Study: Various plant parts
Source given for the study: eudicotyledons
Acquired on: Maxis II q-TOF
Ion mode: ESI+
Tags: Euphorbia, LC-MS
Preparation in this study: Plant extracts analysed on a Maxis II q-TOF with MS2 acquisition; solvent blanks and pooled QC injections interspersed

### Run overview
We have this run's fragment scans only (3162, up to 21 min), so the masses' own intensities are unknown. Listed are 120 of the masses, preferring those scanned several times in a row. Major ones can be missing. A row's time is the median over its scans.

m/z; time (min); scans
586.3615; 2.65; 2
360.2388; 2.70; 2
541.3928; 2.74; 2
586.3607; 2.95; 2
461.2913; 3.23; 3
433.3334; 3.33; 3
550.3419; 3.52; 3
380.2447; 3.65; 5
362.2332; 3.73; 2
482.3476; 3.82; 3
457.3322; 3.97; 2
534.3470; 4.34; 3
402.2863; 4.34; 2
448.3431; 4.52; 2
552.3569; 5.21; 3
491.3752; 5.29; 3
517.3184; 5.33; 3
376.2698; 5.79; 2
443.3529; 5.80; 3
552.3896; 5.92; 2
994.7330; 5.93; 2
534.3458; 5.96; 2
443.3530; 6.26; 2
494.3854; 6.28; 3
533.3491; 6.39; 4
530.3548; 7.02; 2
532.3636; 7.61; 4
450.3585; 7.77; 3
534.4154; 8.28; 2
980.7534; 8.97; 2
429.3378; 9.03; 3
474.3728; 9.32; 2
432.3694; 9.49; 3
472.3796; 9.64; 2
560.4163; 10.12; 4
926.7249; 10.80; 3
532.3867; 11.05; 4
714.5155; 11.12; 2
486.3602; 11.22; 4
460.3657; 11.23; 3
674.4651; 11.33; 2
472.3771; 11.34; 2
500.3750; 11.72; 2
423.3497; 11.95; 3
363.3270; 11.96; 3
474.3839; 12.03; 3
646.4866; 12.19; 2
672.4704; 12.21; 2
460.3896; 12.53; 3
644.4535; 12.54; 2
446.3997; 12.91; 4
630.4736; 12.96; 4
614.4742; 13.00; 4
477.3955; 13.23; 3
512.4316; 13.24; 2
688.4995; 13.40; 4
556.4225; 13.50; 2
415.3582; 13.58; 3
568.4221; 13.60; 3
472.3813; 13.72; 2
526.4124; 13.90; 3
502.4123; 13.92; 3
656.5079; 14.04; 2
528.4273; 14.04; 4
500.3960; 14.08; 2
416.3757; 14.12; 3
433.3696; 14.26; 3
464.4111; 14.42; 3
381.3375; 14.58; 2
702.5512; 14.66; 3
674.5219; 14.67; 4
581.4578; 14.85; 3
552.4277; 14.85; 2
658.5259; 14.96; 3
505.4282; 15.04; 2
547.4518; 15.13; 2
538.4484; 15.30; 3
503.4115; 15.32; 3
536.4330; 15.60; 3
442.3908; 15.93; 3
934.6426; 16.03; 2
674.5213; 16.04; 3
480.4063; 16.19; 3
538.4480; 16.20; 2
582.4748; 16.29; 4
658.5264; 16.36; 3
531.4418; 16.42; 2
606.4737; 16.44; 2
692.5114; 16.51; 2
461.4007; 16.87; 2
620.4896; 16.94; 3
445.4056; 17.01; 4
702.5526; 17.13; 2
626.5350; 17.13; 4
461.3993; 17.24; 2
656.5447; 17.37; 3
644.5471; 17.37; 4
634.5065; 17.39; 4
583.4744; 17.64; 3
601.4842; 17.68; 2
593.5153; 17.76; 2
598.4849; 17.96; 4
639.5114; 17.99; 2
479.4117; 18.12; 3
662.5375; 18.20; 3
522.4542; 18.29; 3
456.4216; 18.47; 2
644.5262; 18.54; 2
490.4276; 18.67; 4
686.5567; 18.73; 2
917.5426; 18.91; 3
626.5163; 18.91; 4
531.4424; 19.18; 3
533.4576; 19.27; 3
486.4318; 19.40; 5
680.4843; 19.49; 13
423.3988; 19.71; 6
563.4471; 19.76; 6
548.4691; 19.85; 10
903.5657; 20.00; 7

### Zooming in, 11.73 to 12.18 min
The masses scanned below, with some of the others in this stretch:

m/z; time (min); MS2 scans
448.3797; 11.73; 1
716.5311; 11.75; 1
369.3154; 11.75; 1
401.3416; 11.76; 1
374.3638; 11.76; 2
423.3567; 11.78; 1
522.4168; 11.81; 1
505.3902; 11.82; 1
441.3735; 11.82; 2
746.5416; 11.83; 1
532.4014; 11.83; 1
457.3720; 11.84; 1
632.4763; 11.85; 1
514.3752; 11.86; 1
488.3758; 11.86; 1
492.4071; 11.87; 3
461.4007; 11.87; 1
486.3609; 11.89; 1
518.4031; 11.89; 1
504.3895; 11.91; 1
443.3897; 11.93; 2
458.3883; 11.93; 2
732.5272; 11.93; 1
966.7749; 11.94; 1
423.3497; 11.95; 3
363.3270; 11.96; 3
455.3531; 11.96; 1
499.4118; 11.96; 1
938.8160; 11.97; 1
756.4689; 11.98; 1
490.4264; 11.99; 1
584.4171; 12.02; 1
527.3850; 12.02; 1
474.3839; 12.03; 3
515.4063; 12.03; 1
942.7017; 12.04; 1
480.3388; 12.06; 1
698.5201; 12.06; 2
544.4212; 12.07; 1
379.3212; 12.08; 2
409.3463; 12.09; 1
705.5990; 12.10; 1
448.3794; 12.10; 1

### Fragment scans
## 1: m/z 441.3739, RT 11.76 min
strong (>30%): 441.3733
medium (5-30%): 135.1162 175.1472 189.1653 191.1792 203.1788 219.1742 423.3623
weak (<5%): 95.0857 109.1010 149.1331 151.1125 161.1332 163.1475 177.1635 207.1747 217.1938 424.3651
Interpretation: Composition C30H49O2+; not identified further. Confidence 1.00.
Peaks:
- 95.0857 C7H11+
- 109.1010 C8H13+
- 151.1125 C10H15O+
- 177.1635 C13H21+
- 189.1653 C14H21+
- 191.1792 C14H23+
- 203.1788 C15H23+
- 207.1747 C14H23O+
- 219.1742 C15H23O+
- 423.3623 C30H47O+
- 441.3733 C30H49O2+ (precursor)

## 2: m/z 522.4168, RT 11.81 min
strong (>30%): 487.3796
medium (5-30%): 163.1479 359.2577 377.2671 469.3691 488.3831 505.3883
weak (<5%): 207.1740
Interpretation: Ion C31H56NO5+, likely [M+NH4]+ of C31H52O5; structure open. Confidence 0.99.
Peaks:
- 207.1740 C14H23O+
- 469.3691 C31H49O3+
- 487.3796 C31H51O4+
- 505.3883 C31H53O5+

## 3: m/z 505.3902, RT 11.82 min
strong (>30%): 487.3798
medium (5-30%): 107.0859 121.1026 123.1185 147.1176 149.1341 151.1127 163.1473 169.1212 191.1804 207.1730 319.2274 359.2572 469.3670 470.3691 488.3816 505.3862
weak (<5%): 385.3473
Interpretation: Composition C31H53O5+; not identified further. Confidence 1.00.
Peaks:
- 107.0859 C8H11+
- 151.1127 C10H15O+
- 191.1804 C14H23+
- 319.2274 C20H31O3+
- 359.2572 C23H35O3+
- 385.3473 C27H45O+
- 469.3670 C31H49O3+
- 487.3798 C31H51O4+
- 505.3862 C31H53O5+ (precursor)

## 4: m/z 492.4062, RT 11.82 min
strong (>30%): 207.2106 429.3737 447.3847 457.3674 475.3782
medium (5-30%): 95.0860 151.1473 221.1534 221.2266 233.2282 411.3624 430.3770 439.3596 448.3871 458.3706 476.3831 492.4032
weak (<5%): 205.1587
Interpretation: Composition C30H54NO4+; not identified further. Confidence 0.98.
Peaks:
- 95.0860 C7H11+
- 205.1587 C14H21O+
- 207.2106 C15H27+
- 221.1534 C14H21O2+
- 221.2266 C16H29+
- 233.2282 C17H29+
- 411.3624 C29H47O+
- 429.3737 C29H49O2+
- 439.3596 C30H47O2+
- 447.3847 C29H51O3+
- 457.3674 C30H49O3+
- 475.3782 C30H51O4+
- 492.4032 C30H54NO4+ (precursor)

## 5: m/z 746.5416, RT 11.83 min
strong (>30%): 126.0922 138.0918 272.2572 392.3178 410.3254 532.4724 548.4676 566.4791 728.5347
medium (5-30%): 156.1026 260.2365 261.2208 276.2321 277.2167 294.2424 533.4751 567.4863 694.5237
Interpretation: Tentatively the lipid HexCer 34:2;O5 (C40H75NO11, [M+H]+). Confidence 0.55.
Peaks:
- 126.0922 C7H12NO+
- 138.0918 C8H12NO+
- 156.1026 C8H14NO2+
- 261.2208 C18H29O+
- 276.2321 C18H30NO+
- 277.2167 C18H29O2+
- 294.2424 C18H32NO2+
- 392.3178 C24H42NO3+
- 410.3254 C24H44NO4+
- 532.4724 C34H62NO3+
- 548.4676 C34H62NO4+
- 566.4791 C34H64NO5+
- 728.5347 C40H74NO10+

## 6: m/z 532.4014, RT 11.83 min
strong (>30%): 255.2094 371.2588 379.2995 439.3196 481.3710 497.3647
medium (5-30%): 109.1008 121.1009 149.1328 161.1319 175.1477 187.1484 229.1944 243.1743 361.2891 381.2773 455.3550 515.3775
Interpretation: Ion C32H54NO5+, likely [M+NH4]+ of C32H50O5; structure open. Confidence 0.89.
Peaks:
- 109.1008 C8H13+
- 187.1484 C14H19+
- 229.1944 C17H25+
- 243.1743 C17H23O+
- 371.2588 C24H35O3+
- 439.3196 C29H43O3+
- 455.3550 C30H47O3+
- 497.3647 C32H49O4+
- 515.3775 C32H51O5+

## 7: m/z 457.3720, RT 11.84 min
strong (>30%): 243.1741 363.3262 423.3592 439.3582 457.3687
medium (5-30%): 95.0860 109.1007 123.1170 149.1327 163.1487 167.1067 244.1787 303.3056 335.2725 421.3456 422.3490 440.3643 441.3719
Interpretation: Ion C30H49O3+, likely [M+H]+ of C30H48O3; structure open. This scan alone may not settle the call. Confidence 0.72.
Peaks:
- 95.0860 C7H11+
- 109.1007 C8H13+
- 167.1067 C10H15O2+
- 243.1741 C17H23O+
- 303.3056 C22H39+
- 363.3262 C24H43O2+
- 421.3456 C30H45O+
- 439.3582 C30H47O2+
- 457.3687 C30H49O3+ (precursor)
Possible structures for C30H48O3 [M+H]+ (probability):
- Katonic acid, CC1(C(=O)O)CCC2(C)CCC3(C)C(=CCC4C5(C)CCC(O)C(C)(C)C5CCC43C)C2C1 (0.13)
- Betulinic Acid, C=C(C)C1CCC2(C(=O)O)CCC3(C)C(CCC4C5(C)CCC(O)C(C)(C)C5CCC43C)C12 (0.09)
- Oleanolic Acid (Caryophyllin), CC1(C)CC(C(=O)O)C2CCC3(C)C(=CCC4C5(C)CCC(O)C(C)(C)C5CCC43C)C2C1 (0.07)
- Dulcioic acid, CC1C(C(=O)O)CCC2(C)CCC3(C)C(=CCC4C5(C)CCC(O)C(C)(C)C5CCC43C)C12 (0.05)
- something else (0.66)

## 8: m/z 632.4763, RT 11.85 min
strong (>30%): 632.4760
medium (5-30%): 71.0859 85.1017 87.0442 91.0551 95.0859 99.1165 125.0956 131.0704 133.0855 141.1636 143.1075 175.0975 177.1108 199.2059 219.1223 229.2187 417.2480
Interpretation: Small ions: 143.1075 C8H15O2+, 141.1636 C10H21+, 99.1165 C7H15+, 95.0859 C7H11+, 91.0551 C7H7+, 87.0442 C4H7O2+, 85.1017 C6H13+, 71.0859 C5H11+. Possible markers: 91.0551 (benzyl or tropylium). Candidate ion formulas, none certain: C34H66NO9+, score 0.30. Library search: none.

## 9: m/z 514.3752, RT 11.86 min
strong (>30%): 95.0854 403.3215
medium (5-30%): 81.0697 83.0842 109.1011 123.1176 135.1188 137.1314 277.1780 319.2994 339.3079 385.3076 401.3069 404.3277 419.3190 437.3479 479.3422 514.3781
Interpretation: Tentative composition C28H52NO7+. Confidence 0.61.
Peaks:
- 81.0697 C6H9+
- 95.0854 C7H11+
- 109.1011 C8H13+
- 319.2994 C22H39O+
- 339.3079 C25H39+
- 401.3069 C26H41O3+
- 403.3215 C26H43O3+
- 419.3190 C26H43O4+
- 437.3479 C23H49O7+
- 514.3781 C28H52NO7+ (precursor)

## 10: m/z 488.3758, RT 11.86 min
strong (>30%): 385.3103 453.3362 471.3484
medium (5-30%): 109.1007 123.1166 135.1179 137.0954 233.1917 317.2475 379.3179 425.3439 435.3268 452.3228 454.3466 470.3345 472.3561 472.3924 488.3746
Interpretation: Composition C30H50NO4+; not identified further. Confidence 0.98.
Peaks:
- 109.1007 C8H13+
- 233.1917 C16H25O+
- 317.2475 C21H33O2+
- 385.3103 C26H41O2+
- 425.3439 C29H45O2+
- 435.3268 C30H43O2+
- 453.3362 C30H45O3+
- 454.3466 C30H46O3+•
- 471.3484 C30H47O4+
- 472.3561 C30H48O4+•
- 488.3746 C30H50NO4+ (precursor)

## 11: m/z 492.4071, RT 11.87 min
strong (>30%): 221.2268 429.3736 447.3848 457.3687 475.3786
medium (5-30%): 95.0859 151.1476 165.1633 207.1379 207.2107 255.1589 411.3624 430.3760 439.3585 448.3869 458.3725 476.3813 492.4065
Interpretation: Composition C30H54NO4+; not identified further. Confidence 0.98.
Peaks:
- 95.0859 C7H11+
- 165.1633 C12H21+
- 207.1379 C13H19O2+
- 207.2107 C15H27+
- 221.2268 C16H29+
- 255.1589 C14H23O4+
- 411.3624 C29H47O+
- 429.3736 C29H49O2+
- 439.3585 C30H47O2+
- 447.3848 C29H51O3+
- 457.3687 C30H49O3+
- 475.3786 C30H51O4+
- 492.4065 C30H54NO4+ (precursor)

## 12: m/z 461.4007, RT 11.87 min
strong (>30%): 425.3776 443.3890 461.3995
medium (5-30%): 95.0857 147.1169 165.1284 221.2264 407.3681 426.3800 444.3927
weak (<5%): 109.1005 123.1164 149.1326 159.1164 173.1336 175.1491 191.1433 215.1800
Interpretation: Ion C30H53O3+, likely [M+H]+ of C30H52O3; structure open. Confidence 0.89.
Peaks:
- 95.0857 C7H11+
- 109.1005 C8H13+
- 165.1284 C11H17O+
- 173.1336 C13H17+
- 191.1433 C13H19O+
- 215.1800 C16H23+
- 221.2264 C16H29+
- 407.3681 C30H47+
- 425.3776 C30H49O+
- 443.3890 C30H51O2+
- 461.3995 C30H53O3+ (precursor)

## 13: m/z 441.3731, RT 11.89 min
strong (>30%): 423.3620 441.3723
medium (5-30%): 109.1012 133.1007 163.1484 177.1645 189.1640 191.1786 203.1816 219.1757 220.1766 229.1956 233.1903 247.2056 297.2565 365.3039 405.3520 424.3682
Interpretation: Composition C30H49O2+; not identified further. Confidence 1.00.
Peaks:
- 109.1012 C8H13+
- 177.1645 C13H21+
- 189.1640 C14H21+
- 203.1816 C15H23+
- 219.1757 C15H23O+
- 229.1956 C17H25+
- 233.1903 C16H25O+
- 247.2056 C17H27O+
- 405.3520 C30H45+
- 423.3620 C30H47O+
- 441.3723 C30H49O2+ (precursor)

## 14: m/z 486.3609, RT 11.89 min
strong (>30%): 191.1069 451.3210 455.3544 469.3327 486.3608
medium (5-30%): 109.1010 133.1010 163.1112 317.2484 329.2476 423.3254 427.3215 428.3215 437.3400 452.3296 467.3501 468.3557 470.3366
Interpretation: Ion C30H48NO4+, likely [M+NH4]+ of C30H44O4; structure open. This scan alone may not settle the call. Confidence 0.83.
Peaks:
- 109.1010 C8H13+
- 191.1069 C12H15O2+
- 317.2484 C21H33O2+
- 329.2476 C22H33O2+
- 423.3254 C29H43O2+
- 427.3215 C28H43O3+
- 451.3210 C30H43O3+
- 452.3296 C30H44O3+•
- 469.3327 C30H45O4+
- 486.3608 C30H48NO4+ (precursor)

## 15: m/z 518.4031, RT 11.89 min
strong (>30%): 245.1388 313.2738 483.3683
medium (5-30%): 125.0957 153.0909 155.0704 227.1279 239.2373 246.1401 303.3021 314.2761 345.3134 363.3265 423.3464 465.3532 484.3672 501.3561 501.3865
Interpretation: Tentative composition C28H56NO7+.
Peaks:
- 125.0957 C8H13O+
- 153.0909 C9H13O2+
- 155.0704 C8H11O3+
- 227.1279 C12H19O4+
- 239.2373 C16H31O+
- 245.1388 C12H21O5+
- 313.2738 C19H37O3+
- 423.3464 C26H47O4+
- 483.3683 C28H51O6+
- 484.3672 C27H50NO6+

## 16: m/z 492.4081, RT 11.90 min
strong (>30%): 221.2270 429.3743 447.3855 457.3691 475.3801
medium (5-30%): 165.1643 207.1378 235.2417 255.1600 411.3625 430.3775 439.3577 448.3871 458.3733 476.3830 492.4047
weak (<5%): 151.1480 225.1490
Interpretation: Ion C30H54NO4+, likely [M+NH4]+ of C30H50O4; structure open. Confidence 0.86.
Peaks:
- 151.1480 C11H19+
- 165.1643 C12H21+
- 207.1378 C13H19O2+
- 221.2270 C16H29+
- 225.1490 C13H21O3+
- 235.2417 C17H31+
- 255.1600 C14H23O4+
- 411.3625 C29H47O+
- 429.3743 C29H49O2+
- 439.3577 C30H47O2+
- 447.3855 C29H51O3+
- 457.3691 C30H49O3+
- 475.3801 C30H51O4+
- 492.4047 C30H54NO4+ (precursor)

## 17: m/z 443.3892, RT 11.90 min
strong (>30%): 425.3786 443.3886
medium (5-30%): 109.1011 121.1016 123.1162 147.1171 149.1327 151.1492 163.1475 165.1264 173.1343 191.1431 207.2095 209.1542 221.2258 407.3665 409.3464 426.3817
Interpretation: Composition C30H51O2+; not identified further. Confidence 1.00.
Peaks:
- 109.1011 C8H13+
- 151.1492 C11H19+
- 173.1343 C13H17+
- 191.1431 C13H19O+
- 209.1542 C13H21O2+
- 221.2258 C16H29+
- 407.3665 C30H47+
- 409.3464 C29H45O+
- 425.3786 C30H49O+
- 443.3886 C30H51O2+ (precursor)

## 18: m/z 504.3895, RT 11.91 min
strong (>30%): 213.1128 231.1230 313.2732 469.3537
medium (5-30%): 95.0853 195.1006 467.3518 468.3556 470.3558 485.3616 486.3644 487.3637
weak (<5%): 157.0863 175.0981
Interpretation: Ion C27H54NO7+, likely [M+NH4]+ of C27H50O7; structure open. Confidence 0.92.
Peaks:
- 95.0853 C7H11+
- 157.0863 C8H13O3+
- 175.0981 C8H15O4+
- 213.1128 C11H17O4+
- 231.1230 C11H19O5+
- 313.2732 C19H37O3+
- 469.3537 C27H49O6+
- 487.3637 C27H51O7+

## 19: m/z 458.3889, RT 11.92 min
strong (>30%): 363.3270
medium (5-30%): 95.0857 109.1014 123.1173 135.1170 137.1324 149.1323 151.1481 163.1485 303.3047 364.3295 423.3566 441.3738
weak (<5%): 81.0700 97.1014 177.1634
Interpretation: Small ions: 151.1481 C11H19+, 137.1324 C10H17+, 109.1014 C8H13+, 95.0857 C7H11+. No formula scored well. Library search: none.

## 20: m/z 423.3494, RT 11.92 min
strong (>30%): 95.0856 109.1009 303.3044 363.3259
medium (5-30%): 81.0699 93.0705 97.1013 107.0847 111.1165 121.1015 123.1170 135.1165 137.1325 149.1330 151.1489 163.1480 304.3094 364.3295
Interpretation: Level 3: related to the [M+H-H2O]+ ion of a known compound, CC(=O)OCCC(C)CCC1C(C)(O)CCC2C(C)(C)CCCC21C, with +C4H8O2 (+88.0524 Da). Ion formula C26H47O4+. The scaffold is a hypothesis.
Peaks:
- 81.0699 C6H9+
- 93.0705 C7H9+
- 95.0856 C7H11+
- 97.1013 C7H13+
- 109.1009 C8H13+
- 111.1165 C8H15+
- 137.1325 C10H17+
- 151.1489 C11H19+
- 363.3259 C24H43O2+

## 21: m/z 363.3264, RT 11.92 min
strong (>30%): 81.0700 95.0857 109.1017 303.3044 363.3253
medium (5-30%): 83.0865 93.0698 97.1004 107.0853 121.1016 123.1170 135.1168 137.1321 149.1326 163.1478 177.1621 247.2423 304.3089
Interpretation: Composition C24H43O2+; not identified further. Confidence 1.00.
Peaks:
- 81.0700 C6H9+
- 83.0865 C6H11+
- 93.0698 C7H9+
- 95.0857 C7H11+
- 107.0853 C8H11+
- 109.1017 C8H13+
- 137.1321 C10H17+
- 247.2423 C18H31+
- 303.3044 C22H39+
- 363.3253 C24H43O2+ (precursor)

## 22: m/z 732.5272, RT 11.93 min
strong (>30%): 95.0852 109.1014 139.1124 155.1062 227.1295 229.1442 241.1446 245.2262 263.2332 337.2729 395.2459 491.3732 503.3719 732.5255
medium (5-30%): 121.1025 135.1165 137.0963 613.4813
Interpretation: Small ions: 109.1014 C8H13+, 95.0852 C7H11+. No formula scored well. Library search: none.

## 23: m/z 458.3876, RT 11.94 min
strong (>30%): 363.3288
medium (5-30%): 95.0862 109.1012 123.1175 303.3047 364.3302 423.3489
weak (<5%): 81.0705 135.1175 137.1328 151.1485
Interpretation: Tentative composition C26H52NO5+. May be an in-source fragment. Confidence 0.52.
Peaks:
- 81.0705 C6H9+
- 95.0862 C7H11+
- 109.1012 C8H13+
- 137.1328 C10H17+
- 151.1485 C11H19+
- 363.3288 C24H43O2+
- 423.3489 C26H47O4+

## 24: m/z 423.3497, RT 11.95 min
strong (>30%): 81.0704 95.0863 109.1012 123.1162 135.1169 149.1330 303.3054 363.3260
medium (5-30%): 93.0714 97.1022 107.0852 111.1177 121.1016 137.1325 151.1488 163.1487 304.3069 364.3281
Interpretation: Composition C26H47O4+; not identified further. Confidence 0.95.
Peaks:
- 81.0704 C6H9+
- 95.0863 C7H11+
- 97.1022 C7H13+
- 107.0852 C8H11+
- 109.1012 C8H13+
- 111.1177 C8H15+
- 137.1325 C10H17+
- 151.1488 C11H19+
- 303.3054 C22H39+
- 363.3260 C24H43O2+

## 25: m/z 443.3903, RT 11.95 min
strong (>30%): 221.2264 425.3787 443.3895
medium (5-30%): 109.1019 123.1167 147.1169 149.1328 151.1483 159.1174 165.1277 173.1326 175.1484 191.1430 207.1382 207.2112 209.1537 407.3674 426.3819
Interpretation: Composition C30H51O2+; not identified further. Confidence 1.00.
Peaks:
- 109.1019 C8H13+
- 151.1483 C11H19+
- 165.1277 C11H17O+
- 173.1326 C13H17+
- 191.1430 C13H19O+
- 207.1382 C13H19O2+
- 207.2112 C15H27+
- 209.1537 C13H21O2+
- 221.2264 C16H29+
- 407.3674 C30H47+
- 425.3787 C30H49O+
- 443.3895 C30H51O2+ (precursor)

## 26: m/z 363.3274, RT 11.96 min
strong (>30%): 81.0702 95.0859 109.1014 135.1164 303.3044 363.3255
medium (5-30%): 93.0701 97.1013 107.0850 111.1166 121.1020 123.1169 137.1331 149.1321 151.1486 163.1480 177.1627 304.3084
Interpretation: Composition C24H43O2+; not identified further. Confidence 1.00.
Peaks:
- 81.0702 C6H9+
- 93.0701 C7H9+
- 95.0859 C7H11+
- 97.1013 C7H13+
- 107.0850 C8H11+
- 109.1014 C8H13+
- 111.1166 C8H15+
- 137.1331 C10H17+
- 151.1486 C11H19+
- 303.3044 C22H39+
- 363.3255 C24H43O2+ (precursor)

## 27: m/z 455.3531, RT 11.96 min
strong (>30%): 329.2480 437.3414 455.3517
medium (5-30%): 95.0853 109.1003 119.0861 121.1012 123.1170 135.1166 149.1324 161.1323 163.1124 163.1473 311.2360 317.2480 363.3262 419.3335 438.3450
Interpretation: Composition C30H47O3+; not identified further. Confidence 1.00.
Peaks:
- 95.0853 C7H11+
- 119.0861 C9H11+
- 163.1124 C11H15O+
- 317.2480 C21H33O2+
- 329.2480 C22H33O2+
- 363.3262 C24H43O2+
- 419.3335 C30H43O+
- 437.3414 C30H45O2+
- 455.3517 C30H47O3+ (precursor)

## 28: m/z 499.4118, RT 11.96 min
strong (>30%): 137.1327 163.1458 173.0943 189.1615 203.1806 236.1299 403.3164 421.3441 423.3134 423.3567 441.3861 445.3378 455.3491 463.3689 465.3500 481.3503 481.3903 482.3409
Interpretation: Small ions: 137.1327 C10H17+. No formula scored well. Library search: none.

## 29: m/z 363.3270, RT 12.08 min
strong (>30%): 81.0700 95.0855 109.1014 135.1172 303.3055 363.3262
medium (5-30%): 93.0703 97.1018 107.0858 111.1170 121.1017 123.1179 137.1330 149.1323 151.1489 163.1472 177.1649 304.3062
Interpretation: Composition C24H43O2+; not identified further. Confidence 1.00.
Peaks:
- 81.0700 C6H9+
- 93.0703 C7H9+
- 95.0855 C7H11+
- 97.1018 C7H13+
- 107.0858 C8H11+
- 109.1014 C8H13+
- 111.1170 C8H15+
- 137.1330 C10H17+
- 151.1489 C11H19+
- 177.1649 C13H21+
- 303.3055 C22H39+
- 363.3262 C24H43O2+ (precursor)

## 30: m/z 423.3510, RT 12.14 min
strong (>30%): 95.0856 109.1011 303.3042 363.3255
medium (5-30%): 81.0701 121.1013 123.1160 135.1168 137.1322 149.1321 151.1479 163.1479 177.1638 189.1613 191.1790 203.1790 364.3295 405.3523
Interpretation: Ion C26H47O4+, likely [M+H]+ of C26H46O4; structure open. Confidence 0.85.
Peaks:
- 81.0701 C6H9+
- 95.0856 C7H11+
- 109.1011 C8H13+
- 137.1322 C10H17+
- 151.1479 C11H19+
- 177.1638 C13H21+
- 191.1790 C14H23+
- 203.1790 C15H23+
- 303.3042 C22H39+
- 363.3255 C24H43O2+

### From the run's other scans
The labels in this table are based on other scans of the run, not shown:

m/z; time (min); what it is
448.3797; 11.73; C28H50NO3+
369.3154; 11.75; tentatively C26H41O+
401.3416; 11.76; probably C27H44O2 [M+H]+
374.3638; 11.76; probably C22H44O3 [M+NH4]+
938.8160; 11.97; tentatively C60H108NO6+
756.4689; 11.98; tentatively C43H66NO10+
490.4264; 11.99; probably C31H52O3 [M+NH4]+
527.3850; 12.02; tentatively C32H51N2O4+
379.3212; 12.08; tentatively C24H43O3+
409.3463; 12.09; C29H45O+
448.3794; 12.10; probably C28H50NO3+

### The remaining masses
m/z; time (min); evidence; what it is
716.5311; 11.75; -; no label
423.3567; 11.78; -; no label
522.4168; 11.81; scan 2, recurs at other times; probably C31H52O5 [M+NH4]+ (perhaps background, or a peak's tail)
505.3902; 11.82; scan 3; C31H53O5+
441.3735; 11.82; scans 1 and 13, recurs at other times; C30H49O2+ (perhaps background, or a peak's tail)
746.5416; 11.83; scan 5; tentatively HexCer 34:2;O5, C40H75NO11 [M+H]+
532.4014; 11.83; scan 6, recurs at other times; probably C32H50O5 [M+NH4]+ (perhaps background, or a peak's tail)
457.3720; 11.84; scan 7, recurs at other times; probably C30H48O3 [M+H]+ (perhaps background, or a peak's tail)
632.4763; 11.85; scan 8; no label
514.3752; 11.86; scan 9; tentatively C28H52NO7+
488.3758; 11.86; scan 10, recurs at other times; C30H50NO4+ (perhaps background, or a peak's tail)
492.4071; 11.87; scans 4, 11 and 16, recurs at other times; probably C30H50O4 [M+NH4]+ (perhaps background, or a peak's tail)
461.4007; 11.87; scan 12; probably C30H52O3 [M+H]+
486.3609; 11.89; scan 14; probably C30H44O4 [M+NH4]+
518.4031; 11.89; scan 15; tentatively C28H56NO7+
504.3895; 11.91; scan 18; probably C27H50O7 [M+NH4]+
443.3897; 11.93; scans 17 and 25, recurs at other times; C30H51O2+ (perhaps background, or a peak's tail)
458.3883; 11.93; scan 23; tentatively C26H52NO5+
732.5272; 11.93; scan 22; no label
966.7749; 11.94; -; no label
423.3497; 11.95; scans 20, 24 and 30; probably C26H46O4 [M+H]+
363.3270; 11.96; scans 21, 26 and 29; C24H43O2+
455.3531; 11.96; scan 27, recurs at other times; C30H47O3+ (perhaps background, or a peak's tail)
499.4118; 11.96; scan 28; no label
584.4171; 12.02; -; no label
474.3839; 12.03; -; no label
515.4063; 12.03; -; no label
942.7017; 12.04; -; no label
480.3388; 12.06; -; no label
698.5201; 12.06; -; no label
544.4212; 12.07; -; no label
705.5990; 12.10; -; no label